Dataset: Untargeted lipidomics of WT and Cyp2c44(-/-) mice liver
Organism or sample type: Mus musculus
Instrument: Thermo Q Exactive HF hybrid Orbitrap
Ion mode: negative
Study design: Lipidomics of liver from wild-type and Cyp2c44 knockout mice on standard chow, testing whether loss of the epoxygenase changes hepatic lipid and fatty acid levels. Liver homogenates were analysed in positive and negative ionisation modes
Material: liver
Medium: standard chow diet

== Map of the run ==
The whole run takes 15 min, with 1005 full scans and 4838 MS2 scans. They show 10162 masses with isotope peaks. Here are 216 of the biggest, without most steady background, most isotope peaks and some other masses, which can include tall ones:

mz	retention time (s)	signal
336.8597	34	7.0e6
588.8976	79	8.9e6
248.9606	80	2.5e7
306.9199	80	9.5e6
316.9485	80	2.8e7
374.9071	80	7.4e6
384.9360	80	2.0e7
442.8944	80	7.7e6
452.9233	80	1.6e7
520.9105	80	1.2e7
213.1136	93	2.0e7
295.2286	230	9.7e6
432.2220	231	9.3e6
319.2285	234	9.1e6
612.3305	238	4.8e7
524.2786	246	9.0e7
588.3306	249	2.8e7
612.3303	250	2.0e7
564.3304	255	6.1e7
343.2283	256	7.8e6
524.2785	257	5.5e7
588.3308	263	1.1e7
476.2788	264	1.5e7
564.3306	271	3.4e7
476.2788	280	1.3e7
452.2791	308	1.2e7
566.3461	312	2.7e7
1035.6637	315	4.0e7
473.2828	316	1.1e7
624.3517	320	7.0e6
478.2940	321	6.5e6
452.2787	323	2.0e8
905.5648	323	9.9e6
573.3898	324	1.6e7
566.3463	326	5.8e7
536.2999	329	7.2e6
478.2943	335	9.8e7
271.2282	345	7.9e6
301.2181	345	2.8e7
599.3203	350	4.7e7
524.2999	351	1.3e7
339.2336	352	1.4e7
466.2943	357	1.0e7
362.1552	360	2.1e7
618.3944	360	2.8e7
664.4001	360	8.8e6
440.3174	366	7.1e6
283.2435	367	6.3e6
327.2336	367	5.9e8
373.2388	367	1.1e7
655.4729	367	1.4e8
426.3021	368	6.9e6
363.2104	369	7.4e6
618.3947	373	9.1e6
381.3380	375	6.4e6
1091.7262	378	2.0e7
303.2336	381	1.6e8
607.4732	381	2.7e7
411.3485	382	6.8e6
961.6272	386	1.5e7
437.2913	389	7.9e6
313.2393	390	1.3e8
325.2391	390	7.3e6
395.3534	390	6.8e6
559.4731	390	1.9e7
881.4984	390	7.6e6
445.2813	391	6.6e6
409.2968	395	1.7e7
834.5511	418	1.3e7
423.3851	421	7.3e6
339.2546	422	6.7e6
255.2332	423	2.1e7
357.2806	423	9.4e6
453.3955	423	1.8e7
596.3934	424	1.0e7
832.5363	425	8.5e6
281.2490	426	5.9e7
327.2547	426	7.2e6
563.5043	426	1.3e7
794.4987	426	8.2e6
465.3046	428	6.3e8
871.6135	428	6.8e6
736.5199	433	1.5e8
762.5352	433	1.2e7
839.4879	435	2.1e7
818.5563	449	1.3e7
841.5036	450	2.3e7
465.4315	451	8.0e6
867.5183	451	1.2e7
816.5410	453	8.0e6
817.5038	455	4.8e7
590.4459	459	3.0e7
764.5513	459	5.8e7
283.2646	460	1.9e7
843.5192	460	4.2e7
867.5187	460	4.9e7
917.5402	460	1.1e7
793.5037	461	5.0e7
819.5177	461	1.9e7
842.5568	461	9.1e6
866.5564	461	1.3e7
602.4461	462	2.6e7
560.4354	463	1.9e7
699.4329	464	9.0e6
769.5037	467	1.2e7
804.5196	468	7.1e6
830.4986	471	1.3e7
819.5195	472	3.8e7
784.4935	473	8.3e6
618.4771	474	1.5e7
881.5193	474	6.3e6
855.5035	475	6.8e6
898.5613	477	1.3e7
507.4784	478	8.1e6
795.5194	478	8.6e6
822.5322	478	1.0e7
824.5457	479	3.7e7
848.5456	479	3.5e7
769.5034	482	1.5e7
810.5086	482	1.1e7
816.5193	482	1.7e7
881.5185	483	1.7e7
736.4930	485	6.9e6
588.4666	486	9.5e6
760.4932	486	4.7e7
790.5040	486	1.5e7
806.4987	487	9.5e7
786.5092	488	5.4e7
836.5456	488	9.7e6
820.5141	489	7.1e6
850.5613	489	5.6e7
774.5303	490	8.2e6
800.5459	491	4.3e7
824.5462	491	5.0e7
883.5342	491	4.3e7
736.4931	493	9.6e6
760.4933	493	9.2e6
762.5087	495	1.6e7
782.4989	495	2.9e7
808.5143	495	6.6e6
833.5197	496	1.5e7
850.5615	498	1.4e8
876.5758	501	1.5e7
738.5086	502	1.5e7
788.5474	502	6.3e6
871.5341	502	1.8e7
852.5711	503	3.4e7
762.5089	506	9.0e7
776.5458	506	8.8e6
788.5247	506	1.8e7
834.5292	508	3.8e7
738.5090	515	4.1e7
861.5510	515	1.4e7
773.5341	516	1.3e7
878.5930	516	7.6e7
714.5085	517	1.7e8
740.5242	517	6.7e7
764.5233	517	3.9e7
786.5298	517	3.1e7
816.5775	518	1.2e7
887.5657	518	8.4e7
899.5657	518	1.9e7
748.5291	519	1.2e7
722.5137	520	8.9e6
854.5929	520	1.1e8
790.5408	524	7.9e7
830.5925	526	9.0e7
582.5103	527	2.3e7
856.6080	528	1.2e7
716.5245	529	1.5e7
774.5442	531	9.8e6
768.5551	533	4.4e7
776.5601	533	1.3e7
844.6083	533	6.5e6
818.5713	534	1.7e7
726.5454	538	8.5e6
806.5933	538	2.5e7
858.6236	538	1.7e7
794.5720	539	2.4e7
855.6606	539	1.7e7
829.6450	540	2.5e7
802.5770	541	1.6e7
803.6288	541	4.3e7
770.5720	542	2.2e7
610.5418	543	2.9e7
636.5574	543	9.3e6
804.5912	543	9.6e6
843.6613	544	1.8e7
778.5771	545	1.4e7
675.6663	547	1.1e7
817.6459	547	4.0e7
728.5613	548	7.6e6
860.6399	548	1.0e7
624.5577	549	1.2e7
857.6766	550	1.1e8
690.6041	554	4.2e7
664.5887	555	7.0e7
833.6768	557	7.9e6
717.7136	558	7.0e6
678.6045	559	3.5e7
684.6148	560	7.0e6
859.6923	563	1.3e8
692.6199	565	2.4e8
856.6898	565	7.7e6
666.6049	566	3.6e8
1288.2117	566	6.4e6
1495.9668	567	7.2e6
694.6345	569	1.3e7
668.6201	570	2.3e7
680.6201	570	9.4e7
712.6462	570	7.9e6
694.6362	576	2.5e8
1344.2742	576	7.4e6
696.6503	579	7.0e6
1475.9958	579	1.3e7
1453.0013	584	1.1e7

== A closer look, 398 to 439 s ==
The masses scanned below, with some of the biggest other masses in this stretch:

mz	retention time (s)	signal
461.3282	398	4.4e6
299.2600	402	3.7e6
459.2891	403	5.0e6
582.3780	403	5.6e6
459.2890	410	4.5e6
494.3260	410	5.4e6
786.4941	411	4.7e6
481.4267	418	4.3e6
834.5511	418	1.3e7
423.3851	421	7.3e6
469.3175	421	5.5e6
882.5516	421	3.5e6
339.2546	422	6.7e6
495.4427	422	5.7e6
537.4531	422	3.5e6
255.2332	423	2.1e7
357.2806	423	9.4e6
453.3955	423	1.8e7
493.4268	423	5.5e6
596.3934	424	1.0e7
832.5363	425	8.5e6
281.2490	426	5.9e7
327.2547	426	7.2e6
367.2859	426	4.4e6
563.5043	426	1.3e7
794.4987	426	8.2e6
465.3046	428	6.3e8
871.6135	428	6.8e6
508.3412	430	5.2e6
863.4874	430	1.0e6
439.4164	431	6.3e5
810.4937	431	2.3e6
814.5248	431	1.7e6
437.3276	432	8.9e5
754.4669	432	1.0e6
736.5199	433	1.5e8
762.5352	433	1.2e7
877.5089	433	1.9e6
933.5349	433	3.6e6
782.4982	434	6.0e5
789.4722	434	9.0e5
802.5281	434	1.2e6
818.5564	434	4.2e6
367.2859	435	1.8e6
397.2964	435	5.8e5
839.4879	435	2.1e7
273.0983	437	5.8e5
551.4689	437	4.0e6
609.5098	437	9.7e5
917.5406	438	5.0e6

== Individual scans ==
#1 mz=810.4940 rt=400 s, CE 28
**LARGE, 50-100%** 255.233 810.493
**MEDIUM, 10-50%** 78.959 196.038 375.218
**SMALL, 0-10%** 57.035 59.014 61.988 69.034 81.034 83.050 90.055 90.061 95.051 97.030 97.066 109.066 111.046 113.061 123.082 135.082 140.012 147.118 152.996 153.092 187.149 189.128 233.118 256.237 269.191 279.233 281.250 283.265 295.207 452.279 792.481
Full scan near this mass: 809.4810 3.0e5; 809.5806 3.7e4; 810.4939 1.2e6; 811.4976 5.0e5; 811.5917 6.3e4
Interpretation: Tentatively the lipid PE 38:6;O3 (C43H74NO11P, [M-H]-).
Peak assignments: m/z 57.035 C3H5O-; m/z 59.014 C2H3O2-; m/z 78.959 O3P-; m/z 95.051 C6H7O-; m/z 109.066 C7H9O-; m/z 123.082 C8H11O-; m/z 140.012 C2H7NO4P-; m/z 152.996 C3H6O5P-; m/z 153.092 C9H13O2-; m/z 196.038 C5H11NO5P-; m/z 255.233 C16H31O2-; m/z 281.250 C18H33O2-; m/z 283.265 C18H35O2-; m/z 375.218 C22H31O5-; m/z 452.279 C21H43NO7P-; m/z 810.493 precursor

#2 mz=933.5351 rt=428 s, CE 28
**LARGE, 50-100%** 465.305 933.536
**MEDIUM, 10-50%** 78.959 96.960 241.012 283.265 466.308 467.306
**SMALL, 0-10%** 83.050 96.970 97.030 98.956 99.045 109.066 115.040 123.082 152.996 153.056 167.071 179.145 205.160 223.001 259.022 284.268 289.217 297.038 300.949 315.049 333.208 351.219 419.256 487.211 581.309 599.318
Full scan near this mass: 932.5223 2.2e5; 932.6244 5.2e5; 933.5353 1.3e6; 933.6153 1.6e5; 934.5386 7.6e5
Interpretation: Tentative composition C47H82O16P-.
Peak assignments: m/z 78.959 O3P-; m/z 96.970 H2O4P-; m/z 152.996 C3H6O5P-; m/z 179.145 C12H19O-; m/z 241.012 C6H10O8P-; m/z 283.265 C18H35O2-; m/z 333.208 C20H29O4-; m/z 351.219 C20H31O5-; m/z 419.256 C21H40O6P-; m/z 933.536 precursor

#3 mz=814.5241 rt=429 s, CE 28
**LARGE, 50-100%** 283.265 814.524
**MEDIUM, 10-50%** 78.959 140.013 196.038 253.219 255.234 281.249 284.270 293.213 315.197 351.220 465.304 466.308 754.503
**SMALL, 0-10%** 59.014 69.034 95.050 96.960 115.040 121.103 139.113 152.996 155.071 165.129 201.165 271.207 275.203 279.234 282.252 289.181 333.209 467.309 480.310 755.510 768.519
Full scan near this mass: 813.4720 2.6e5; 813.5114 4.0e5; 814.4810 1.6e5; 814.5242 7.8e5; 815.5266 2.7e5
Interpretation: Ion formula C43H77NO11P-; adduct and structure open.
Peak assignments: m/z 59.014 C2H3O2-; m/z 69.034 C4H5O-; m/z 78.959 O3P-; m/z 95.050 C6H7O-; m/z 115.040 C5H7O3-; m/z 139.113 C9H15O-; m/z 140.013 C2H7NO4P-; m/z 152.996 C3H6O5P-; m/z 196.038 C5H11NO5P-; m/z 255.234 C16H31O2-; m/z 271.207 C19H27O-; m/z 279.234 C18H31O2-; m/z 281.249 C18H33O2-; m/z 283.265 C18H35O2-; m/z 293.213 C18H29O3-; m/z 315.197 C20H27O3-; m/z 333.209 C20H29O4-; m/z 480.310 C23H47NO7P-; m/z 754.503 C41H73NO9P- loss of C2H4O2; m/z 814.524 precursor

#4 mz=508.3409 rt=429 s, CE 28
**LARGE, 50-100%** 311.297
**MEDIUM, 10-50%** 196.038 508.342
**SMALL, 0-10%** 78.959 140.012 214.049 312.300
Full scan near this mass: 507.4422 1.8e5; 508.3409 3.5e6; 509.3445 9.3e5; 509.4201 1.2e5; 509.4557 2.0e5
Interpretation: Level 3: LPE 20:0 | C25H52NO7P | [M-H]-. Branching and the place of the chain on the backbone are not determined.
Peak assignments: m/z 196.038 C5H11NO5P-; m/z 311.297 C20H39O2-; m/z 508.342 precursor

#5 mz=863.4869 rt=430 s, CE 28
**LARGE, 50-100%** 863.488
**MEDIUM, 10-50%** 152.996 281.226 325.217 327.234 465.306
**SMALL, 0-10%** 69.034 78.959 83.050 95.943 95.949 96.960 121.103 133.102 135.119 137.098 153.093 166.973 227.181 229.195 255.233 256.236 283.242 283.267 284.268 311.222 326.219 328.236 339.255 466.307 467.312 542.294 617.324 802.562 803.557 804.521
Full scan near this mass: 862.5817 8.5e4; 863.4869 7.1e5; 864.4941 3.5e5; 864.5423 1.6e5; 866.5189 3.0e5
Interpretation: Ion formula C43H77O13P2-; adduct and structure open. This ion alone may not settle the call.
Peak assignments: m/z 69.034 C4H5O-; m/z 78.959 O3P-; m/z 83.050 C5H7O-; m/z 121.103 C9H13-; m/z 133.102 C10H13-; m/z 135.119 C10H15-; m/z 137.098 C9H13O-; m/z 152.996 C3H6O5P-; m/z 153.093 C9H13O2-; m/z 227.181 C17H23-; m/z 255.233 C16H31O2-; m/z 281.226 C14H34O3P-; m/z 325.217 C22H29O2-; m/z 327.234 C22H31O2-; m/z 339.255 C20H35O4-; m/z 617.324 C27H55O11P2-; m/z 863.488 precursor

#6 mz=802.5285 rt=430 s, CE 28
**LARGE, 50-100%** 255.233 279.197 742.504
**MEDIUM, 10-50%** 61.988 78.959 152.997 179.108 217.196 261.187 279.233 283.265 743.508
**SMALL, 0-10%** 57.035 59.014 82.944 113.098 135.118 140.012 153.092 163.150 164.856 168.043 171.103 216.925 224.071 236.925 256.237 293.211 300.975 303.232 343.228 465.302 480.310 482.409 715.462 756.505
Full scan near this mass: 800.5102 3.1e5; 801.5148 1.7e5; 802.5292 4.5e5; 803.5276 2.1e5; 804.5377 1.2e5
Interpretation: Low-mass fragments fit 135.118 C10H15-, 113.098 C7H13O-, 59.014 C2H3O2-. No confident formula. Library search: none. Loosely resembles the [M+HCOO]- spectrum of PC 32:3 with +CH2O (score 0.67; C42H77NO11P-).

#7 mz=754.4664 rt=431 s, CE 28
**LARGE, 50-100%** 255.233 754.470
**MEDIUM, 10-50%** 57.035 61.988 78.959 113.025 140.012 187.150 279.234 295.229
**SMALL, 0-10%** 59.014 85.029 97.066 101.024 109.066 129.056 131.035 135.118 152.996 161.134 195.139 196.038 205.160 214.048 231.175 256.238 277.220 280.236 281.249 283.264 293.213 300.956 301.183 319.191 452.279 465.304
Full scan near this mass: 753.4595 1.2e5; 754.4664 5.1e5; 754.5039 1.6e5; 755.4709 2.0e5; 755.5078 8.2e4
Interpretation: Tentative composition C40H69NO10P-.
Peak assignments: m/z 57.035 C3H5O-; m/z 59.014 C2H3O2-; m/z 78.959 O3P-; m/z 109.066 C7H9O-; m/z 113.025 C5H5O3-; m/z 129.056 C6H9O3-; m/z 131.035 C5H7O4-; m/z 135.118 C10H15-; m/z 140.012 C2H7NO4P-; m/z 187.150 C14H19-; m/z 195.139 C12H19O2-; m/z 196.038 C5H11NO5P-; m/z 231.175 C16H23O-; m/z 255.233 C16H31O2-; m/z 279.234 C18H31O2-; m/z 281.249 C18H33O2-; m/z 283.264 C18H35O2-; m/z 295.229 C18H31O3-; m/z 319.191 C19H27O4-; m/z 452.279 C21H43NO7P-; m/z 754.470 precursor

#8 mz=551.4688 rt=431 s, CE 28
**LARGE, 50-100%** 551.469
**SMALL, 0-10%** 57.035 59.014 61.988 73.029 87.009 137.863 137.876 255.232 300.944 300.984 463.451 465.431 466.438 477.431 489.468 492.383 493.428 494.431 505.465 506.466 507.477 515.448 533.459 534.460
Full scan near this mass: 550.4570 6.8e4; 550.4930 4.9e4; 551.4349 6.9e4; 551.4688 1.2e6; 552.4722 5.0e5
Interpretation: Ion formula C34H63O5-; adduct and structure open.
Peak assignments: m/z 57.035 C3H5O-; m/z 59.014 C2H3O2-; m/z 73.029 C3H5O2-; m/z 87.009 C3H3O3-; m/z 255.232 C16H31O2-; m/z 463.451 C31H59O2- loss of C3H4O3; m/z 465.431 C30H57O3- loss of C4H6O2; m/z 477.431 C31H57O3- loss of C3H6O2; m/z 489.468 C33H61O2- loss of CH2O3; m/z 493.428 C31H57O4- loss of C3H6O; m/z 505.465 C33H61O3- loss of CH2O2; m/z 507.477 C33H63O3- loss of CO2; m/z 515.448 C34H59O3- loss of 2 H2O; m/z 533.459 C34H61O4- loss of H2O; m/z 551.469 precursor

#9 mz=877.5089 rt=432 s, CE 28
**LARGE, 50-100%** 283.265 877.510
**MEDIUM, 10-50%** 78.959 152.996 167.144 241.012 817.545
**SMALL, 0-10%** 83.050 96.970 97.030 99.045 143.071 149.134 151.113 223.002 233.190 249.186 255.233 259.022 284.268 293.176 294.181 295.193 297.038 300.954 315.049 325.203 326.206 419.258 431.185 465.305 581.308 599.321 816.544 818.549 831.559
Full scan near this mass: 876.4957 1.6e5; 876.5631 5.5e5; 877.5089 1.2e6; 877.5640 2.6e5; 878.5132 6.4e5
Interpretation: Low-mass fragments fit 167.144 C11H19O-, 149.134 C11H17-, 99.045 C5H7O2-, 97.030 C5H5O2-, 83.050 C5H7O-. No confident formula. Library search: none.

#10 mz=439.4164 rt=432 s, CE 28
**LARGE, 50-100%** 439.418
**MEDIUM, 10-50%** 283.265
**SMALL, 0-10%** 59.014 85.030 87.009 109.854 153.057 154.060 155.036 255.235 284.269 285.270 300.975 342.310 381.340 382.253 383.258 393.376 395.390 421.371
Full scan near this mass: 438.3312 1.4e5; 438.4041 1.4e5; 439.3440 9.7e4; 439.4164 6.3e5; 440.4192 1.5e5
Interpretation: Ion C28H55O3-, likely [M-H]- of C28H56O3; structure open.
Peak assignments: m/z 59.014 C2H3O2-; m/z 87.009 C3H3O3-; m/z 283.265 C18H35O2-; m/z 393.376 C26H49O2- loss of C2H6O; m/z 395.390 C26H51O2- loss of C2H4O; m/z 439.418 precursor
Structure candidates for C28H56O3 [M-H]-, most likely first: 0.12 12-hydroxydodecyl hexadecanoate, CCCCCCCCCCCCCCCC(=O)OCCCCCCCCCCCCO; 0.07 10-hydroxydecyl octadecanoate, CCCCCCCCCCCCCCCCCC(=O)OCCCCCCCCCCO; 0.07 decyl 12-hydroxyoctadecanoate, CCCCCCCCCCOC(=O)CCCCCCCCCCC(O)CCCCCC; 0.06 [(7S)-7-hydroxyoctadecyl] decanoate, CCCCCCCCCCCC(O)CCCCCCOC(=O)CCCCCCCCC; 0.68 something else

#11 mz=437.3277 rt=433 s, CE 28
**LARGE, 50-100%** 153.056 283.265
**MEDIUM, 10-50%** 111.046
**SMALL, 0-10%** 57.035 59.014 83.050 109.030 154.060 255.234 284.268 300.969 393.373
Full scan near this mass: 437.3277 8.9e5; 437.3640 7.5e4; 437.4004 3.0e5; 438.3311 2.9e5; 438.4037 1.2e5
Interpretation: Ion formula C26H45O5-; adduct and structure open.
Peak assignments: m/z 109.030 C6H5O2-; m/z 111.046 C6H7O2-; m/z 153.056 C8H9O3-; m/z 283.265 C18H35O2-

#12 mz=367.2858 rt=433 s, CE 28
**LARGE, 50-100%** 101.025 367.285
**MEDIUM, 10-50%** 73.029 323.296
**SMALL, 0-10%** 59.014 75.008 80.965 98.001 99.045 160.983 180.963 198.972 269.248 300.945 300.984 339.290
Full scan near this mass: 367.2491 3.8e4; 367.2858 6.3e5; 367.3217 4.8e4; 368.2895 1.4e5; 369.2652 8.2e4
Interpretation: Ion C22H39O4-, likely [M-H]- of C22H40O4; structure open.
Peak assignments: m/z 59.014 C2H3O2-; m/z 73.029 C3H5O2-; m/z 75.008 C2H3O3-; m/z 101.025 C4H5O3-; m/z 323.296 C21H39O2- loss of CO2; m/z 339.290 C21H39O3- loss of CO; m/z 367.285 precursor

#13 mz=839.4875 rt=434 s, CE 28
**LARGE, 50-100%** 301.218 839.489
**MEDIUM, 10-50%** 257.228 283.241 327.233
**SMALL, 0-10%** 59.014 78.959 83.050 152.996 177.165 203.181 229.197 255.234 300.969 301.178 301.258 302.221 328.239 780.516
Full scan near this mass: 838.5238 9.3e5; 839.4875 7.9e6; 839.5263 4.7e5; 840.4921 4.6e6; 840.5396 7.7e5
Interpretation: phosphatidylglycerol (or its isomer BMP); PG 20:5_22:6; C48H73O10P; [M-H]-.
Peak assignments: m/z 59.014 C2H3O2-; m/z 78.959 O3P-; m/z 152.996 C3H6O5P-; m/z 203.181 C15H23-; m/z 229.197 C17H25-; m/z 257.228 C19H29-; m/z 301.218 C20H29O2-; m/z 327.233 C22H31O2-; m/z 839.489 precursor

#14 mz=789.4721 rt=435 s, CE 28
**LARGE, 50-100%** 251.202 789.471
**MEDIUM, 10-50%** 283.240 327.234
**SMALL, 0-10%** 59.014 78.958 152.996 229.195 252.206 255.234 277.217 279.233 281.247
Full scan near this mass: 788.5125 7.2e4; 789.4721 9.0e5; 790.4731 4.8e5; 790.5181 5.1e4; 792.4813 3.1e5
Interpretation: The fragments point to phosphatidylglycerol (or its isomer BMP): PG 16:2_22:6, C44H71O10P, [M-H]-.
Peak assignments: m/z 152.996 C3H6O5P-; m/z 251.202 C16H27O2-; m/z 255.234 C16H31O2-; m/z 327.234 C22H31O2-; m/z 789.471 precursor

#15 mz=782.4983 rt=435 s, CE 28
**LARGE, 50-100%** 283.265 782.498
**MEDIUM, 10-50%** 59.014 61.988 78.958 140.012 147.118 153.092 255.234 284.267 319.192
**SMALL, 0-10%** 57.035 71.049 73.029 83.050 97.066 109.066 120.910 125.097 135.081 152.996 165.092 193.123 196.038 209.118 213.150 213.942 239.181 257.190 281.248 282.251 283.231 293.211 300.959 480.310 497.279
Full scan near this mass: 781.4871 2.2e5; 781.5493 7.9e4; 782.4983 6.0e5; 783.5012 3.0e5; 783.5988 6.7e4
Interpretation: Tentative composition C42H73NO10P-. Class: Glycerophospholipids.
Peak assignments: m/z 57.035 C3H5O-; m/z 59.014 C2H3O2-; m/z 78.958 O3P-; m/z 97.066 C6H9O-; m/z 109.066 C7H9O-; m/z 125.097 C8H13O-; m/z 140.012 C2H7NO4P-; m/z 147.118 C11H15-; m/z 152.996 C3H6O5P-; m/z 153.092 C9H13O2-; m/z 165.092 C10H13O2-; m/z 193.123 C12H17O2-; m/z 196.038 C5H11NO5P-; m/z 255.234 C16H31O2-; m/z 281.248 C18H33O2-; m/z 283.265 C18H35O2-; m/z 319.192 C19H27O4-; m/z 480.310 C23H47NO7P-; m/z 782.498 precursor

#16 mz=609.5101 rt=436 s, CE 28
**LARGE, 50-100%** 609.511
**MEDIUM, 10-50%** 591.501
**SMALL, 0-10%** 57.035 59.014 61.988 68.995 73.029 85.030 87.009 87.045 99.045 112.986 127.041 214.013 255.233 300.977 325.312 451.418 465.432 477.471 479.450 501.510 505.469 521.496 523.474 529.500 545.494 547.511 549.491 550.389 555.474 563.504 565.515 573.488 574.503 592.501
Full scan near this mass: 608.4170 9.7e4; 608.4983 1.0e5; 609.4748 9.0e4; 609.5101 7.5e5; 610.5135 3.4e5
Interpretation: Ion formula C37H69O6-; adduct and structure open.
Peak assignments: m/z 57.035 C3H5O-; m/z 59.014 C2H3O2-; m/z 73.029 C3H5O2-; m/z 85.030 C4H5O2-; m/z 87.009 C3H3O3-; m/z 87.045 C4H7O2-; m/z 99.045 C5H7O2-; m/z 127.041 C6H7O3-; m/z 255.233 C16H31O2-; m/z 325.312 C21H41O2-; m/z 451.418 C29H55O3-; m/z 465.432 C30H57O3-; m/z 479.450 C31H59O3-; m/z 521.496 C34H65O3- loss of C3H4O3; m/z 523.474 C33H63O4- loss of C4H6O2; m/z 529.500 C36H65O2- loss of CH4O4; m/z 545.494 C36H65O3- loss of CH2O2 + H2O; m/z 547.511 C36H67O3- loss of CH2O3; m/z 549.491 C35H65O4- loss of C2H4O2; m/z 563.504 C36H67O4- loss of CH2O2; m/z 573.488 C37H65O4- loss of 2 H2O; m/z 591.501 C37H67O5- loss of H2O; m/z 609.511 precursor

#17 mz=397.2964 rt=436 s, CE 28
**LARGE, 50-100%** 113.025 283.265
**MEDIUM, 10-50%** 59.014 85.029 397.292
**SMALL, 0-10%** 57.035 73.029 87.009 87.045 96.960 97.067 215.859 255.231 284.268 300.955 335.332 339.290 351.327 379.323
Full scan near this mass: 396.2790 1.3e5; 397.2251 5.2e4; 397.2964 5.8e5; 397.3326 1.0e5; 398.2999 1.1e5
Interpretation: Tentative composition C23H41O5-.
Peak assignments: m/z 57.035 C3H5O-; m/z 59.014 C2H3O2-; m/z 73.029 C3H5O2-; m/z 85.029 C4H5O2-; m/z 87.009 C3H3O3-; m/z 113.025 C5H5O3-; m/z 283.265 C18H35O2-; m/z 339.290 C21H39O3- loss of C2H2O2; m/z 397.292 precursor

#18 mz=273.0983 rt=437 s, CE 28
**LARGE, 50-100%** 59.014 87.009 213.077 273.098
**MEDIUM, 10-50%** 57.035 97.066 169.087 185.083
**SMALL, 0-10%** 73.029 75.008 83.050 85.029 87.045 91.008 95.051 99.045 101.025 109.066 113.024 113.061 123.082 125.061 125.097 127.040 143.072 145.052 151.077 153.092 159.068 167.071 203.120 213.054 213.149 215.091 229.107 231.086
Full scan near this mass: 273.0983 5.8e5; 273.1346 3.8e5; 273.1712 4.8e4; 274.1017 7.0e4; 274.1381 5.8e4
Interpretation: Ion formula C12H17O7-; adduct and structure open.
Peak assignments: m/z 57.035 C3H5O-; m/z 59.014 C2H3O2-; m/z 73.029 C3H5O2-; m/z 75.008 C2H3O3-; m/z 85.029 C4H5O2-; m/z 87.009 C3H3O3-; m/z 87.045 C4H7O2-; m/z 97.066 C6H9O-; m/z 99.045 C5H7O2-; m/z 101.025 C4H5O3-; m/z 109.066 C7H9O-; m/z 113.061 C6H9O2-; m/z 125.061 C7H9O2-; m/z 125.097 C8H13O-; m/z 127.040 C6H7O3-; m/z 167.071 C9H11O3-; m/z 169.087 C9H13O3-; m/z 185.083 C9H13O4- loss of C3H4O3; m/z 213.077 C10H13O5- loss of C2H4O2; m/z 273.098 precursor

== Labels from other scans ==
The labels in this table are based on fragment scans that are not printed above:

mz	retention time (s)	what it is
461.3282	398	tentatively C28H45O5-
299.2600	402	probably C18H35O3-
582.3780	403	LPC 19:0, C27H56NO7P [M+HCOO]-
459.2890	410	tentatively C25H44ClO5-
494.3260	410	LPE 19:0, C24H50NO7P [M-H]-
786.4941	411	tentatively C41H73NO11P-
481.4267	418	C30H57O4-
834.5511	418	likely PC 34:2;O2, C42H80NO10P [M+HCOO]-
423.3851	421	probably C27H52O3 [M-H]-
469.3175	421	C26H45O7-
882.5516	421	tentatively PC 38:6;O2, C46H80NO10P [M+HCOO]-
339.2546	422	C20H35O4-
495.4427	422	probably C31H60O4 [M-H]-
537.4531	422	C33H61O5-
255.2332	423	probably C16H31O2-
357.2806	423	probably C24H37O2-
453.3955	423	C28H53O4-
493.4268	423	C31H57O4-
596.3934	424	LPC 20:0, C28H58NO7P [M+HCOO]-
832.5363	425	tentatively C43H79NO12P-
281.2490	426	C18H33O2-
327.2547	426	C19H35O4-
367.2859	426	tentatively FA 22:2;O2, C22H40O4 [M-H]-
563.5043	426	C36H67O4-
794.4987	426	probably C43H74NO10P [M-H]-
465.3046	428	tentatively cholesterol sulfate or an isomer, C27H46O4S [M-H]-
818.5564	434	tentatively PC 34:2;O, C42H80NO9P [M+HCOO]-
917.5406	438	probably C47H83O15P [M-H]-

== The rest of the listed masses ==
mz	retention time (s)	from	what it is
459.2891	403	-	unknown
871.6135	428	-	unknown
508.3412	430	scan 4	LPE 20:0, C25H52NO7P [M-H]-
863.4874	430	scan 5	probably C43H77O13P2-
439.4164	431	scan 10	probably C28H56O3 [M-H]-
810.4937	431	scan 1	tentatively PE 38:6;O3, C43H74NO11P [M-H]-
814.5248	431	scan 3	C43H77NO11P-
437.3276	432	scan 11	C26H45O5-
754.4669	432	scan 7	tentatively C40H69NO10P-
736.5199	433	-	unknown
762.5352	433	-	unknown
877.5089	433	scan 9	unknown
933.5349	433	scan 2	tentatively C47H82O16P-
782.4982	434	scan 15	tentatively C42H73NO10P-
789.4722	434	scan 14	PG 16:2_22:6 or its isomer BMP, C44H71O10P [M-H]-
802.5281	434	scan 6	unknown
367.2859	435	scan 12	probably C22H40O4 [M-H]-
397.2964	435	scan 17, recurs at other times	tentatively C23H41O5- (perhaps background, or a peak's tail)
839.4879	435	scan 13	PG 20:5_22:6 or its isomer BMP, C48H73O10P [M-H]-
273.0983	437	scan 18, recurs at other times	C12H17O7- (perhaps background, or a peak's tail)
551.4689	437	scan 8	C34H63O5-
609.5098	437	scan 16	C37H69O6-